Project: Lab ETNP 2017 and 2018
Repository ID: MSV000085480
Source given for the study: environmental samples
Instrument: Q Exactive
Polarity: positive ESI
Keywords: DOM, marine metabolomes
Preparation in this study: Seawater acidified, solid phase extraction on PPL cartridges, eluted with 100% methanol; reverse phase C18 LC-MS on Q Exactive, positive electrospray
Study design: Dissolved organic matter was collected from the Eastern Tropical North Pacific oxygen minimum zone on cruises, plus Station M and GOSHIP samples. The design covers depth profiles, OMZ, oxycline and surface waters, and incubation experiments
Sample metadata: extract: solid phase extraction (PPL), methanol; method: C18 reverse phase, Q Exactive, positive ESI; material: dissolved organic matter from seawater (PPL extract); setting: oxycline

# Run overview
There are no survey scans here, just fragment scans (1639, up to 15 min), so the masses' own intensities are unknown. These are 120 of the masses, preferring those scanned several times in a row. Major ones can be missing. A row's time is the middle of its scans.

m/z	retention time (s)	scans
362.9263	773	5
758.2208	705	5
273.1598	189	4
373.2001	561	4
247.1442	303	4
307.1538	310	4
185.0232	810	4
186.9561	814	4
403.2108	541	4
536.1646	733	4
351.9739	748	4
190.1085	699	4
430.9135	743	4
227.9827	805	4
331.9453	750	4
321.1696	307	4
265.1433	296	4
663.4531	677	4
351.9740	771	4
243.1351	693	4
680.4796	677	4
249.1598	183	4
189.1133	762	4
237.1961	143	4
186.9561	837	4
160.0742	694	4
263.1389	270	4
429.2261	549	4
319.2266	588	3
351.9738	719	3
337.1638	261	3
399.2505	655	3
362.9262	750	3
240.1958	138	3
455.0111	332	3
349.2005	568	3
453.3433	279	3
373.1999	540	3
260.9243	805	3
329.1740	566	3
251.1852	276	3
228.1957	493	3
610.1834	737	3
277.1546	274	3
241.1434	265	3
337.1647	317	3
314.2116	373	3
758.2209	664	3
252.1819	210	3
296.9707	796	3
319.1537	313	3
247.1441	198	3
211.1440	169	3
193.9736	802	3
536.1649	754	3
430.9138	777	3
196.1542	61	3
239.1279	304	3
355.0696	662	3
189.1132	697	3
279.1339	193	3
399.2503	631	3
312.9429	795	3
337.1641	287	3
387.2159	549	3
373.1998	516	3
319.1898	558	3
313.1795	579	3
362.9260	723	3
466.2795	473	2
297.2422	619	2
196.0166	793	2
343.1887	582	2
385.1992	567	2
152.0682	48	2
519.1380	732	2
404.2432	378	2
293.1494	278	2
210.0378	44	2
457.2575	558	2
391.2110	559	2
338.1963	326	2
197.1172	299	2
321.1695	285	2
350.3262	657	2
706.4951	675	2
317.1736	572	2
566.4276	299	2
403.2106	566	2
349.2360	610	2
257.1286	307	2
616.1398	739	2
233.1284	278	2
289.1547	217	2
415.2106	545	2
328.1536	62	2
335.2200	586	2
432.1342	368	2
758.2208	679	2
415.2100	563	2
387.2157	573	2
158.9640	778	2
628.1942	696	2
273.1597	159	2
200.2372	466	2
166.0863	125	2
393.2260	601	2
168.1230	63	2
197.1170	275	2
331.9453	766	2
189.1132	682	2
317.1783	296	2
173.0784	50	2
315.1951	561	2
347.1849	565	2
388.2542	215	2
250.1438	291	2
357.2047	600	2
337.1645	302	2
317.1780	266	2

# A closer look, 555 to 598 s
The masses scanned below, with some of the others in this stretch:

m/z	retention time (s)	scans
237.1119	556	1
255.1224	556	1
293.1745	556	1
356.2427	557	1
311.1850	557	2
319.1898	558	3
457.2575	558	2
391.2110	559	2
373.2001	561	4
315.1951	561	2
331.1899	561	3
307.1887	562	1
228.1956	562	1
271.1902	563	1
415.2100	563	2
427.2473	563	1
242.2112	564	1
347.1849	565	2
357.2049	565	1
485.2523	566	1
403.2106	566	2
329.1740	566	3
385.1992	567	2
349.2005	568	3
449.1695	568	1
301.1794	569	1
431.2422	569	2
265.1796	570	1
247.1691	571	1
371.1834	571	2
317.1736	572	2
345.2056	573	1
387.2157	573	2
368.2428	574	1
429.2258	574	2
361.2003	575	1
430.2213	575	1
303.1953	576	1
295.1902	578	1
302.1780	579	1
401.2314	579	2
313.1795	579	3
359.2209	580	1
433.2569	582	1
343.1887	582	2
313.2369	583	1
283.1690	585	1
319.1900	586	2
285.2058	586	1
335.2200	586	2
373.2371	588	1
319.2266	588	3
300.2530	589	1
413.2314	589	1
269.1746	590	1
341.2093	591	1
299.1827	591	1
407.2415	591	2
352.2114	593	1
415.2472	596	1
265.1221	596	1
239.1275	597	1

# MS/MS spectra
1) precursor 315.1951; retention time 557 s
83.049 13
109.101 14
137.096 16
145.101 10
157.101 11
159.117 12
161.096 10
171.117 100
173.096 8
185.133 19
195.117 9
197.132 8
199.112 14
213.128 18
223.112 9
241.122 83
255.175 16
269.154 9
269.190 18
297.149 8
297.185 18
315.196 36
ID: Ion formula C20H27O3+; adduct and structure open.
Peaks:
- 315.196 C20H27O3+ precursor
- 297.185 C20H25O2+ loss of H2O
- 269.190 C19H25O+ loss of CH2O2
- 269.154 C18H21O2+ loss of C2H6O
- 255.175 C18H23O+ loss of C2H4O2
- 241.122 C16H17O2+ loss of C4H10O
- 213.128 C15H17O+
- 199.112 C14H15O+
- 197.132 C15H17+
- 195.117 C15H15+
- 185.133 C14H17+
- 173.096 C12H13O+
- 171.117 C13H15+
- 161.096 C11H13O+
- 159.117 C12H15+
- 157.101 C12H13+
- 145.101 C11H13+
- 137.096 C9H13O+
- 109.101 C8H13+
- 83.049 C5H7O+

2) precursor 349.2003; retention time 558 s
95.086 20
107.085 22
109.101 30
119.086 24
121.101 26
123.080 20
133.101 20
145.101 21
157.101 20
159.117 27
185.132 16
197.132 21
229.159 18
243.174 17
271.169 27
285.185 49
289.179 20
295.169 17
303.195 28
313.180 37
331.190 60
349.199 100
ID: Likely formula C20H28O5 ([M+H]+, ion C20H29O5+).
Peaks:
- 349.199 C20H29O5+ precursor
- 331.190 C20H27O4+ loss of H2O
- 313.180 C20H25O3+ loss of 2 H2O
- 303.195 C19H27O3+ loss of CH2O2
- 295.169 C20H23O2+ loss of 3 H2O
- 289.179 C18H25O3+ loss of C2H4O2
- 285.185 C19H25O2+ loss of CH2O2 + H2O
- 271.169 C18H23O2+ loss of C2H6O3
- 243.174 C17H23O+
- 229.159 C16H21O+
- 197.132 C15H17+
- 185.132 C14H17+
- 159.117 C12H15+
- 157.101 C12H13+
- 145.101 C11H13+
- 133.101 C10H13+
- 123.080 C8H11O+
- 121.101 C9H13+
- 119.086 C9H11+
- 109.101 C8H13+
- 107.085 C8H11+
- 95.086 C7H11+

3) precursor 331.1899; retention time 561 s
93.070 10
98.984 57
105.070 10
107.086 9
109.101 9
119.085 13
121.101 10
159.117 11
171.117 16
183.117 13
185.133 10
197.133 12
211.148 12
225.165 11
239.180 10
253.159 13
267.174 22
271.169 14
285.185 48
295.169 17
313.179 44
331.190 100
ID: Ion formula C20H27O4+; adduct and structure open.
Peaks:
- 331.190 C20H27O4+ precursor
- 313.179 C20H25O3+ loss of H2O
- 295.169 C20H23O2+ loss of 2 H2O
- 285.185 C19H25O2+ loss of CH2O2
- 271.169 C18H23O2+ loss of C2H4O2
- 267.174 C19H23O+ loss of CH2O2 + H2O
- 253.159 C18H21O+ loss of C2H6O3
- 239.180 C18H23+ loss of C2H4O4
- 225.165 C17H21+
- 211.148 C16H19+
- 197.133 C15H17+
- 185.133 C14H17+
- 183.117 C14H15+
- 171.117 C13H15+
- 159.117 C12H15+
- 121.101 C9H13+
- 119.085 C9H11+
- 109.101 C8H13+
- 107.086 C8H11+
- 105.070 C8H9+
- 93.070 C7H9+

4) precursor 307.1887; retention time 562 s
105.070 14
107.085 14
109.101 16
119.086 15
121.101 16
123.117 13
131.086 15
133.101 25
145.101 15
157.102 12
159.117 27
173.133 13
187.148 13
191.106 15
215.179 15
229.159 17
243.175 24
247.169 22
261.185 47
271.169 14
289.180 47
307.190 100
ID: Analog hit: parthenolide | C=C1C(=O)OC2C1CCC(C)=CCCC1(C)OC21 | [M+H]+ | delta +58.0419 | +C3H6O. Formula C18H26O4, [M+H]+. The formula is firmer than the structure.
Peaks:
- 307.190 C18H27O4+ precursor
- 289.180 C18H25O3+ loss of H2O
- 271.169 C18H23O2+ loss of 2 H2O
- 261.185 C17H25O2+ loss of CH2O2
- 247.169 C16H23O2+ loss of C2H4O2
- 243.175 C17H23O+ loss of CH2O2 + H2O
- 229.159 C16H21O+ loss of C2H6O3
- 191.106 C12H15O2+
- 187.148 C14H19+
- 159.117 C12H15+
- 157.102 C12H13+
- 145.101 C11H13+
- 133.101 C10H13+
- 131.086 C10H11+
- 121.101 C9H13+
- 119.086 C9H11+
- 109.101 C8H13+
- 107.085 C8H11+
- 105.070 C8H9+

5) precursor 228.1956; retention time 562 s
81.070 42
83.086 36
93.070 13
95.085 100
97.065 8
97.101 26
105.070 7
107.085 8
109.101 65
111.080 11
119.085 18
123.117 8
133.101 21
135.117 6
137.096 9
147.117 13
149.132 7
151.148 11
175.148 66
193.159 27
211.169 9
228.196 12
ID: Ion formula C13H26NO2+; adduct and structure open. Class: Fatty Acyls.
Peaks:
- 228.196 C13H26NO2+ precursor
- 211.169 C13H23O2+ loss of NH3
- 193.159 C13H21O+ loss of H2O + NH3
- 175.148 C13H19+ loss of 2 H2O + NH3
- 151.148 C11H19+ loss of C2H7NO2
- 149.132 C11H17+
- 147.117 C11H15+
- 135.117 C10H15+
- 133.101 C10H13+
- 123.117 C9H15+
- 119.085 C9H11+
- 111.080 C7H11O+
- 109.101 C8H13+
- 107.085 C8H11+
- 105.070 C8H9+
- 97.101 C7H13+
- 97.065 C6H9O+
- 95.085 C7H11+
- 93.070 C7H9+
- 83.086 C6H11+
- 81.070 C6H9+

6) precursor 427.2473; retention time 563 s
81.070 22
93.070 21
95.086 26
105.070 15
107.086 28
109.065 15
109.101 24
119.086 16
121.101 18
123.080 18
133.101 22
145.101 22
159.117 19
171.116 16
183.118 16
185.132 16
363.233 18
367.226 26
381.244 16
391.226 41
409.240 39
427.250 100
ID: Ion formula C26H35O5+; adduct and structure open.
Ranked candidates for C26H34O5 [M+H]+:
- 15% Dihydro-7-desacetyldeoxygedunin, CC1(C)C(=O)CCC2(C)C1CC(O)C1(C)C3=CC(=O)OC(c4ccoc4)C3(C)CCC21
- 85% not listed
Peaks:
- 427.250 C26H35O5+ precursor
- 391.226 C26H31O3+ loss of 2 H2O
- 367.226 C24H31O3+ loss of C2H4O2
- 363.233 C25H31O2+ loss of CH2O2 + H2O
- 185.132 C14H17+
- 183.118 C14H15+
- 171.116 C13H15+
- 159.117 C12H15+
- 145.101 C11H13+
- 133.101 C10H13+
- 123.080 C8H11O+
- 121.101 C9H13+
- 119.086 C9H11+
- 109.101 C8H13+
- 109.065 C7H9O+
- 107.086 C8H11+
- 105.070 C8H9+
- 95.086 C7H11+
- 93.070 C7H9+
- 81.070 C6H9+

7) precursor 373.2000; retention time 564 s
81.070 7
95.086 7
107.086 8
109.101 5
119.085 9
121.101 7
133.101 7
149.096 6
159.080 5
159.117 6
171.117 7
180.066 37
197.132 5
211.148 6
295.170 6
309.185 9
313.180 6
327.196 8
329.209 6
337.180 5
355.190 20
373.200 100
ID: Tentative composition C22H29O5+.
Peaks:
- 373.200 C22H29O5+ precursor
- 355.190 C22H27O4+ loss of H2O
- 337.180 C22H25O3+ loss of 2 H2O
- 327.196 C21H27O3+ loss of CH2O2
- 313.180 C20H25O3+ loss of C2H4O2
- 309.185 C21H25O2+ loss of CH2O2 + H2O
- 295.170 C20H23O2+ loss of C2H6O3
- 211.148 C16H19+
- 197.132 C15H17+
- 171.117 C13H15+
- 159.117 C12H15+
- 159.080 C11H11O+
- 149.096 C10H13O+
- 133.101 C10H13+
- 121.101 C9H13+
- 119.085 C9H11+
- 109.101 C8H13+
- 107.086 C8H11+
- 95.086 C7H11+
- 81.070 C6H9+

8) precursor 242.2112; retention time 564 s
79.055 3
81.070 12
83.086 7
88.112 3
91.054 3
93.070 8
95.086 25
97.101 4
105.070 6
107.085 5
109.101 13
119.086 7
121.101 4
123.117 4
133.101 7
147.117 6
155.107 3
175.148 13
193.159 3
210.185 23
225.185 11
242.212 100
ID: Ion formula C14H28NO2+; adduct and structure open.
Peaks:
- 242.212 C14H28NO2+ precursor
- 225.185 C14H25O2+ loss of NH3
- 210.185 C13H24NO+ loss of CH4O
- 193.159 C13H21O+
- 175.148 C13H19+
- 155.107 C9H15O2+ loss of C5H13N
- 147.117 C11H15+
- 133.101 C10H13+
- 123.117 C9H15+
- 121.101 C9H13+
- 119.086 C9H11+
- 109.101 C8H13+
- 107.085 C8H11+
- 105.070 C8H9+
- 97.101 C7H13+
- 95.086 C7H11+
- 93.070 C7H9+
- 91.054 C7H7+
- 88.112 C5H14N+
- 83.086 C6H11+
- 81.070 C6H9+
- 79.055 C6H7+

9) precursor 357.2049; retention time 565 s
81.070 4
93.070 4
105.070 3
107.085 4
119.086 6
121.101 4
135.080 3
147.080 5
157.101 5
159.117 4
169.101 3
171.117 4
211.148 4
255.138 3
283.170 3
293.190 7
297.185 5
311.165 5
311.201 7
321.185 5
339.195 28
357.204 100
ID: Ion formula C22H29O4+; adduct and structure open.
Peaks:
- 357.204 C22H29O4+ precursor
- 339.195 C22H27O3+ loss of H2O
- 321.185 C22H25O2+ loss of 2 H2O
- 311.201 C21H27O2+ loss of CH2O2
- 311.165 C20H23O3+ loss of C2H6O
- 297.185 C20H25O2+ loss of C2H4O2
- 293.190 C21H25O+ loss of CH2O2 + H2O
- 283.170 C19H23O2+ loss of C3H6O2
- 255.138 C17H19O2+
- 211.148 C16H19+
- 171.117 C13H15+
- 169.101 C13H13+
- 159.117 C12H15+
- 157.101 C12H13+
- 147.080 C10H11O+
- 135.080 C9H11O+
- 121.101 C9H13+
- 119.086 C9H11+
- 107.085 C8H11+
- 105.070 C8H9+
- 93.070 C7H9+
- 81.070 C6H9+

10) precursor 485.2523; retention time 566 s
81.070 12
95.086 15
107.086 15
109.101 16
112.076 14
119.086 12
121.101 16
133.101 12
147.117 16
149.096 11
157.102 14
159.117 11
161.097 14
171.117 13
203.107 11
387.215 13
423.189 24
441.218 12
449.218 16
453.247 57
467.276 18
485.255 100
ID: Fragments with one fitting formula: 171.117 C13H15+, 159.117 C12H15+, 157.102 C12H13+, 149.096 C10H13O+, 147.117 C11H15+, 133.101 C10H13+, 121.101 C9H13+, 119.086 C9H11+, 112.076 C6H10NO+, 109.101 C8H13+, 107.086 C8H11+, 95.086 C7H11+, 81.070 C6H9+. Formula: undetermined. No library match.

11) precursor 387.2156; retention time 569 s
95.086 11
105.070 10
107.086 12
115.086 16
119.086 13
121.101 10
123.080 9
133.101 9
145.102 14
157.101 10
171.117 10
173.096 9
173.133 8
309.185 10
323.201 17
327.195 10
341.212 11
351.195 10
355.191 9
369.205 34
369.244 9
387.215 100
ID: Ion formula C23H31O5+; adduct and structure open.
Peaks:
- 387.215 C23H31O5+ precursor
- 369.205 C23H29O4+ loss of H2O
- 355.191 C22H27O4+ loss of CH4O
- 351.195 C23H27O3+ loss of 2 H2O
- 341.212 C22H29O3+ loss of CH2O2
- 327.195 C21H27O3+ loss of C2H4O2
- 323.201 C22H27O2+ loss of CH2O2 + H2O
- 309.185 C21H25O2+ loss of C2H6O3
- 173.133 C13H17+
- 173.096 C12H13O+
- 171.117 C13H15+
- 157.101 C12H13+
- 145.102 C11H13+
- 133.101 C10H13+
- 123.080 C8H11O+
- 121.101 C9H13+
- 119.086 C9H11+
- 107.086 C8H11+
- 105.070 C8H9+
- 95.086 C7H11+

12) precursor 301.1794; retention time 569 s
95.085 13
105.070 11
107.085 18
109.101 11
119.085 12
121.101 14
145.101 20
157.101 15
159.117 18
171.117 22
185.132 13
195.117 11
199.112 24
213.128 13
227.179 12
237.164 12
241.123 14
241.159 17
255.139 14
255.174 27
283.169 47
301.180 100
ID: Ion formula C19H25O3+; adduct and structure open.
Peaks:
- 301.180 C19H25O3+ precursor
- 283.169 C19H23O2+ loss of H2O
- 255.174 C18H23O+ loss of CH2O2
- 241.159 C17H21O+ loss of C2H4O2
- 241.123 C16H17O2+ loss of C3H8O
- 237.164 C18H21+ loss of CH2O2 + H2O
- 227.179 C17H23+ loss of C2H2O3
- 213.128 C15H17O+ loss of C4H8O2
- 199.112 C14H15O+
- 195.117 C15H15+
- 185.132 C14H17+
- 171.117 C13H15+
- 159.117 C12H15+
- 157.101 C12H13+
- 145.101 C11H13+
- 121.101 C9H13+
- 119.085 C9H11+
- 109.101 C8H13+
- 107.085 C8H11+
- 105.070 C8H9+
- 95.085 C7H11+

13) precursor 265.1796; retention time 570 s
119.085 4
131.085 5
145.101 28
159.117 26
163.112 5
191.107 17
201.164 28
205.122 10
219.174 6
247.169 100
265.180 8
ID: Ion formula C16H25O3+; adduct and structure open.
Peaks:
- 265.180 C16H25O3+ precursor
- 247.169 C16H23O2+ loss of H2O
- 219.174 C15H23O+ loss of CH2O2
- 205.122 C13H17O2+ loss of C3H8O
- 201.164 C15H21+ loss of CH2O2 + H2O
- 191.107 C12H15O2+ loss of C4H10O
- 163.112 C11H15O+
- 159.117 C12H15+
- 145.101 C11H13+
- 131.085 C10H11+
- 119.085 C9H11+

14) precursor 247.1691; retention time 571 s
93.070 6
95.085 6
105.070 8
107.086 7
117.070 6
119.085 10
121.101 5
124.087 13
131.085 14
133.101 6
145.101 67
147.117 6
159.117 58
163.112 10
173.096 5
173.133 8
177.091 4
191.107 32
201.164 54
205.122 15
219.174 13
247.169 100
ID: Ion formula C16H23O2+; adduct and structure open.
Peaks:
- 247.169 C16H23O2+ precursor
- 219.174 C15H23O+ loss of CO
- 205.122 C13H17O2+ loss of C3H6
- 201.164 C15H21+ loss of CH2O2
- 191.107 C12H15O2+ loss of C4H8
- 177.091 C11H13O2+ loss of C5H10
- 173.133 C13H17+ loss of C3H6O2
- 173.096 C12H13O+ loss of C4H10O
- 163.112 C11H15O+ loss of C5H8O
- 159.117 C12H15+ loss of C4H8O2
- 147.117 C11H15+
- 145.101 C11H13+
- 133.101 C10H13+
- 131.085 C10H11+
- 121.101 C9H13+
- 119.085 C9H11+
- 117.070 C9H9+
- 107.086 C8H11+
- 105.070 C8H9+
- 95.085 C7H11+
- 93.070 C7H9+

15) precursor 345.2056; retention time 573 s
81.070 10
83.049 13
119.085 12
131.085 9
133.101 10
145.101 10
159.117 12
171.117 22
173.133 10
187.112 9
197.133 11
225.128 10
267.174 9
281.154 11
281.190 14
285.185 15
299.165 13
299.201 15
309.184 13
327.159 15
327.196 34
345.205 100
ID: Ion formula C21H29O4+; adduct and structure open.
Peaks:
- 345.205 C21H29O4+ precursor
- 327.196 C21H27O3+ loss of H2O
- 309.184 C21H25O2+ loss of 2 H2O
- 299.201 C20H27O2+ loss of CH2O2
- 299.165 C19H23O3+ loss of C2H6O
- 285.185 C19H25O2+ loss of C2H4O2
- 281.190 C20H25O+ loss of CH2O2 + H2O
- 281.154 C19H21O2+
- 267.174 C19H23O+ loss of C2H6O3
- 225.128 C16H17O+
- 197.133 C15H17+
- 187.112 C13H15O+
- 173.133 C13H17+
- 171.117 C13H15+
- 159.117 C12H15+
- 145.101 C11H13+
- 133.101 C10H13+
- 131.085 C10H11+
- 119.085 C9H11+
- 83.049 C5H7O+
- 81.070 C6H9+

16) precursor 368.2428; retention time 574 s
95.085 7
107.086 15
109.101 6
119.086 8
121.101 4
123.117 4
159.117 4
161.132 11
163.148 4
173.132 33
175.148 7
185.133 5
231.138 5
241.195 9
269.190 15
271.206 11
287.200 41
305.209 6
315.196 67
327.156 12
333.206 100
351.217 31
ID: Likely formula C20H30O5 ([M+NH4]+, ion C20H34NO5+).
Peaks:
- 351.217 C20H31O5+ loss of NH3
- 333.206 C20H29O4+ loss of H2O + NH3
- 315.196 C20H27O3+ loss of 2 H2O + NH3
- 287.200 C19H27O2+
- 271.206 C19H27O+
- 269.190 C19H25O+
- 241.195 C18H25+
- 185.133 C14H17+
- 175.148 C13H19+
- 173.132 C13H17+
- 163.148 C12H19+
- 161.132 C12H17+
- 159.117 C12H15+
- 123.117 C9H15+
- 121.101 C9H13+
- 119.086 C9H11+
- 109.101 C8H13+
- 107.086 C8H11+
- 95.085 C7H11+

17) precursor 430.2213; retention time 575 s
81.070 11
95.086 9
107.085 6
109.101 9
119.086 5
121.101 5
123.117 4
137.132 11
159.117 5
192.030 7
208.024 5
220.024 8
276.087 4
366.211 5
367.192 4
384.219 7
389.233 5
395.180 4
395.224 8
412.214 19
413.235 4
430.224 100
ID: Likely formula C24H31NO6 ([M+H]+, ion C24H32NO6+). A better scan would help confirm this.
Peaks:
- 430.224 C24H32NO6+ precursor
- 367.192 C23H27O4+ loss of CH5NO2
- 276.087 C14H14NO5+
- 220.024 C10H6NO5+
- 208.024 C9H6NO5+
- 192.030 C9H6NO4+
- 159.117 C12H15+
- 137.132 C10H17+
- 123.117 C9H15+
- 121.101 C9H13+
- 119.086 C9H11+
- 109.101 C8H13+
- 107.085 C8H11+
- 95.086 C7H11+
- 81.070 C6H9+

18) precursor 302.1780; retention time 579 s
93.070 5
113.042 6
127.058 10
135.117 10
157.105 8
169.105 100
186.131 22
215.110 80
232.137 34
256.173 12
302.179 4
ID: Likely formula C15H27NO3S ([M+H]+, ion C15H28NO3S+).
Peaks:
- 302.179 C15H28NO3S+ precursor
- 256.173 C14H26NOS+ loss of CH2O2
- 232.137 C11H22NO2S+ loss of C4H6O
- 215.110 C11H19O2S+ loss of C4H9NO
- 186.131 C10H20NS+
- 169.105 C10H17S+
- 157.105 C9H17S+
- 135.117 C10H15+
- 127.058 C7H11S+
- 113.042 C6H9S+
- 93.070 C7H9+

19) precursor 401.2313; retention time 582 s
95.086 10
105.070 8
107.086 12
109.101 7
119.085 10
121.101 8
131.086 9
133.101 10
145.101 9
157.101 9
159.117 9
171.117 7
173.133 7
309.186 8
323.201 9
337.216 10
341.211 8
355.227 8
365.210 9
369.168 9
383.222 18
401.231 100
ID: Ion formula C24H33O5+; adduct and structure open.
Peaks:
- 401.231 C24H33O5+ precursor
- 383.222 C24H31O4+ loss of H2O
- 365.210 C24H29O3+ loss of 2 H2O
- 355.227 C23H31O3+ loss of CH2O2
- 341.211 C22H29O3+ loss of C2H4O2
- 337.216 C23H29O2+ loss of CH2O2 + H2O
- 323.201 C22H27O2+ loss of C2H6O3
- 309.186 C21H25O2+ loss of C3H8O3
- 173.133 C13H17+
- 171.117 C13H15+
- 159.117 C12H15+
- 157.101 C12H13+
- 145.101 C11H13+
- 133.101 C10H13+
- 131.086 C10H11+
- 121.101 C9H13+
- 119.085 C9H11+
- 109.101 C8H13+
- 107.086 C8H11+
- 105.070 C8H9+
- 95.086 C7H11+

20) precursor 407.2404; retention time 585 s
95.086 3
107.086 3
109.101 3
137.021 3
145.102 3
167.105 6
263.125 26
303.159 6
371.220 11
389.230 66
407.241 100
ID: Likely formula C21H36O6 ([M+Na]+, ion C21H36NaO6+).
Peaks:
- 407.241 C21H36NaO6+ precursor
- 389.230 C21H34NaO5+ loss of H2O
- 263.125 C13H20NaO4+
- 167.105 C8H16NaO2+
- 145.102 C11H13+
- 137.021 C5H6NaO3+
- 109.101 C8H13+
- 107.086 C8H11+
- 95.086 C7H11+

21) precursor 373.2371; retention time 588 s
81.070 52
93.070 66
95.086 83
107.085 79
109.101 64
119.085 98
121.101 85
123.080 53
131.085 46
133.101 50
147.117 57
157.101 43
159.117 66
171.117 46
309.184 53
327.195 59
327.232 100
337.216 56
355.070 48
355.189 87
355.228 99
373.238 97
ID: Ion formula C23H33O4+; adduct and structure open.
Peaks:
- 373.238 C23H33O4+ precursor
- 337.216 C23H29O2+ loss of 2 H2O
- 327.232 C22H31O2+ loss of CH2O2
- 327.195 C21H27O3+ loss of C2H6O
- 309.184 C21H25O2+
- 171.117 C13H15+
- 159.117 C12H15+
- 157.101 C12H13+
- 147.117 C11H15+
- 133.101 C10H13+
- 131.085 C10H11+
- 123.080 C8H11O+
- 121.101 C9H13+
- 119.085 C9H11+
- 109.101 C8H13+
- 107.085 C8H11+
- 95.086 C7H11+
- 93.070 C7H9+
- 81.070 C6H9+

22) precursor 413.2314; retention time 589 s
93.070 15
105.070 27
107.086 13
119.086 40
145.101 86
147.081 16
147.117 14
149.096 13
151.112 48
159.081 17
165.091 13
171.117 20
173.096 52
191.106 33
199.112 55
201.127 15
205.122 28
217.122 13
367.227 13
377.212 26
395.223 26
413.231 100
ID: Ion formula C25H33O5+; adduct and structure open.
Peaks:
- 413.231 C25H33O5+ precursor
- 395.223 C25H31O4+ loss of H2O
- 377.212 C25H29O3+ loss of 2 H2O
- 367.227 C24H31O3+ loss of CH2O2
- 217.122 C14H17O2+
- 205.122 C13H17O2+
- 201.127 C14H17O+
- 199.112 C14H15O+
- 191.106 C12H15O2+
- 173.096 C12H13O+
- 171.117 C13H15+
- 165.091 C10H13O2+
- 159.081 C11H11O+
- 151.112 C10H15O+
- 149.096 C10H13O+
- 147.117 C11H15+
- 147.081 C10H11O+
- 145.101 C11H13+
- 119.086 C9H11+
- 107.086 C8H11+
- 105.070 C8H9+
- 93.070 C7H9+

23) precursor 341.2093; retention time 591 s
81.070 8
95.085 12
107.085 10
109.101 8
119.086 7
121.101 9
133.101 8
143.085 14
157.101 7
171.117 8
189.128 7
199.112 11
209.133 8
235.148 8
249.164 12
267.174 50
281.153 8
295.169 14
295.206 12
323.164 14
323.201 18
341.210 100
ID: Ion formula C20H30NaO3+; adduct and structure open. Another ion of the same compound would help confirm this.
Peaks:
- 341.210 C20H30NaO3+ precursor
- 267.174 C19H23O+
- 249.164 C19H21+
- 235.148 C18H19+
- 199.112 C14H15O+
- 189.128 C13H17O+
- 171.117 C13H15+
- 157.101 C12H13+
- 143.085 C11H11+
- 133.101 C10H13+
- 121.101 C9H13+
- 119.086 C9H11+
- 109.101 C8H13+
- 107.085 C8H11+
- 95.085 C7H11+
- 81.070 C6H9+

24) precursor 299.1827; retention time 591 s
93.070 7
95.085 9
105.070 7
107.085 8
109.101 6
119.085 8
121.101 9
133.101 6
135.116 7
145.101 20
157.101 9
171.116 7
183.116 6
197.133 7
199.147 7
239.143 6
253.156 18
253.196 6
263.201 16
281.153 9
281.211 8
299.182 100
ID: Likely formula C14H28O5 ([M+Na]+, ion C14H28NaO5+). Another ion of the same compound would help confirm this.
Peaks:
- 299.182 C14H28NaO5+ precursor
- 171.116 C13H15+
- 157.101 C12H13+
- 145.101 C11H13+
- 135.116 C10H15+
- 133.101 C10H13+
- 121.101 C9H13+
- 119.085 C9H11+
- 109.101 C8H13+
- 107.085 C8H11+
- 105.070 C8H9+
- 95.085 C7H11+
- 93.070 C7H9+

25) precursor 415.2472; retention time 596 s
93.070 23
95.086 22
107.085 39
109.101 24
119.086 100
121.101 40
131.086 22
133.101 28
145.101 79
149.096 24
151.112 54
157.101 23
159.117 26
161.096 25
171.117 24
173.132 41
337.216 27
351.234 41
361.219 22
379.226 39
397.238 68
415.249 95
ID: Likely formula C25H34O5 ([M+H]+, ion C25H35O5+).
Peaks:
- 415.249 C25H35O5+ precursor
- 397.238 C25H33O4+ loss of H2O
- 379.226 C25H31O3+ loss of 2 H2O
- 337.216 C23H29O2+ loss of C2H6O3
- 173.132 C13H17+
- 171.117 C13H15+
- 161.096 C11H13O+
- 159.117 C12H15+
- 157.101 C12H13+
- 151.112 C10H15O+
- 149.096 C10H13O+
- 145.101 C11H13+
- 133.101 C10H13+
- 131.086 C10H11+
- 121.101 C9H13+
- 119.086 C9H11+
- 109.101 C8H13+
- 107.085 C8H11+
- 95.086 C7H11+
- 93.070 C7H9+

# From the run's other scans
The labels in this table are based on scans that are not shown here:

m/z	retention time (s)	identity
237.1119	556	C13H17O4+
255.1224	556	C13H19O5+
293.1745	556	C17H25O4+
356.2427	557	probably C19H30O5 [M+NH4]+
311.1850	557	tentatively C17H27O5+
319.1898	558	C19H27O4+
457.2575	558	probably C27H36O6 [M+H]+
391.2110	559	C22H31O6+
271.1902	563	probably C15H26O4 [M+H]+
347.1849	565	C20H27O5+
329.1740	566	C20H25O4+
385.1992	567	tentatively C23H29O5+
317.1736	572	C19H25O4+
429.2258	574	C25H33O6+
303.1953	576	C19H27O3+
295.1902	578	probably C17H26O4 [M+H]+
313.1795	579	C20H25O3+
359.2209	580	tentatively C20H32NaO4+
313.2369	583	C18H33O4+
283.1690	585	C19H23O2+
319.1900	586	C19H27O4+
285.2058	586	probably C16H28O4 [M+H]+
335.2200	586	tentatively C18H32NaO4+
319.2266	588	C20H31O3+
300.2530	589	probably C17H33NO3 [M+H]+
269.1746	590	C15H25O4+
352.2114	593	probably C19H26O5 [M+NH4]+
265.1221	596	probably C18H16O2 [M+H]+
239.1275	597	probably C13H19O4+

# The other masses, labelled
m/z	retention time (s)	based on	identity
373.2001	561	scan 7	tentatively C22H29O5+
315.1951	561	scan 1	C20H27O3+
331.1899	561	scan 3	C20H27O4+
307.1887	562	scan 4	probably C18H26O4 [M+H]+
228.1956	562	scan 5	C13H26NO2+
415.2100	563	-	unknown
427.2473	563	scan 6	C26H35O5+
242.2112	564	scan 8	C14H28NO2+
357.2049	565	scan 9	C22H29O4+
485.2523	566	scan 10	unknown
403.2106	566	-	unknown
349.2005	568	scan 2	probably C20H28O5 [M+H]+
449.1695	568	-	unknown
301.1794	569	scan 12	C19H25O3+
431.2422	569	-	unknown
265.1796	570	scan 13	C16H25O3+
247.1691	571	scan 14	C16H23O2+
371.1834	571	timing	probably [M+Na]+ of the molecule that gives 349.2005 (C20H28O5)
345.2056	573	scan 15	C21H29O4+
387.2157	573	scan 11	C23H31O5+
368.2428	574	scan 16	probably C20H30O5 [M+NH4]+
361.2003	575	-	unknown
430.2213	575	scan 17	probably C24H31NO6 [M+H]+
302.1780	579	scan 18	probably C15H27NO3S [M+H]+
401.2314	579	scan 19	C24H33O5+
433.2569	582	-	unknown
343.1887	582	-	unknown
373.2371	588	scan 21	C23H33O4+
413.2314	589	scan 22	C25H33O5+
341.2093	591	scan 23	probably C20H30NaO3+
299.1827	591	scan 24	probably C14H28O5 [M+Na]+
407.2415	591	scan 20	probably C21H36O6 [M+Na]+
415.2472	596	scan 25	probably C25H34O5 [M+H]+

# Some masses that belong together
- At 568 s, 2 masses probably come from one molecule, C20H28O5: 349.2005 [M+H]+ and 371.1834 [M+Na]+.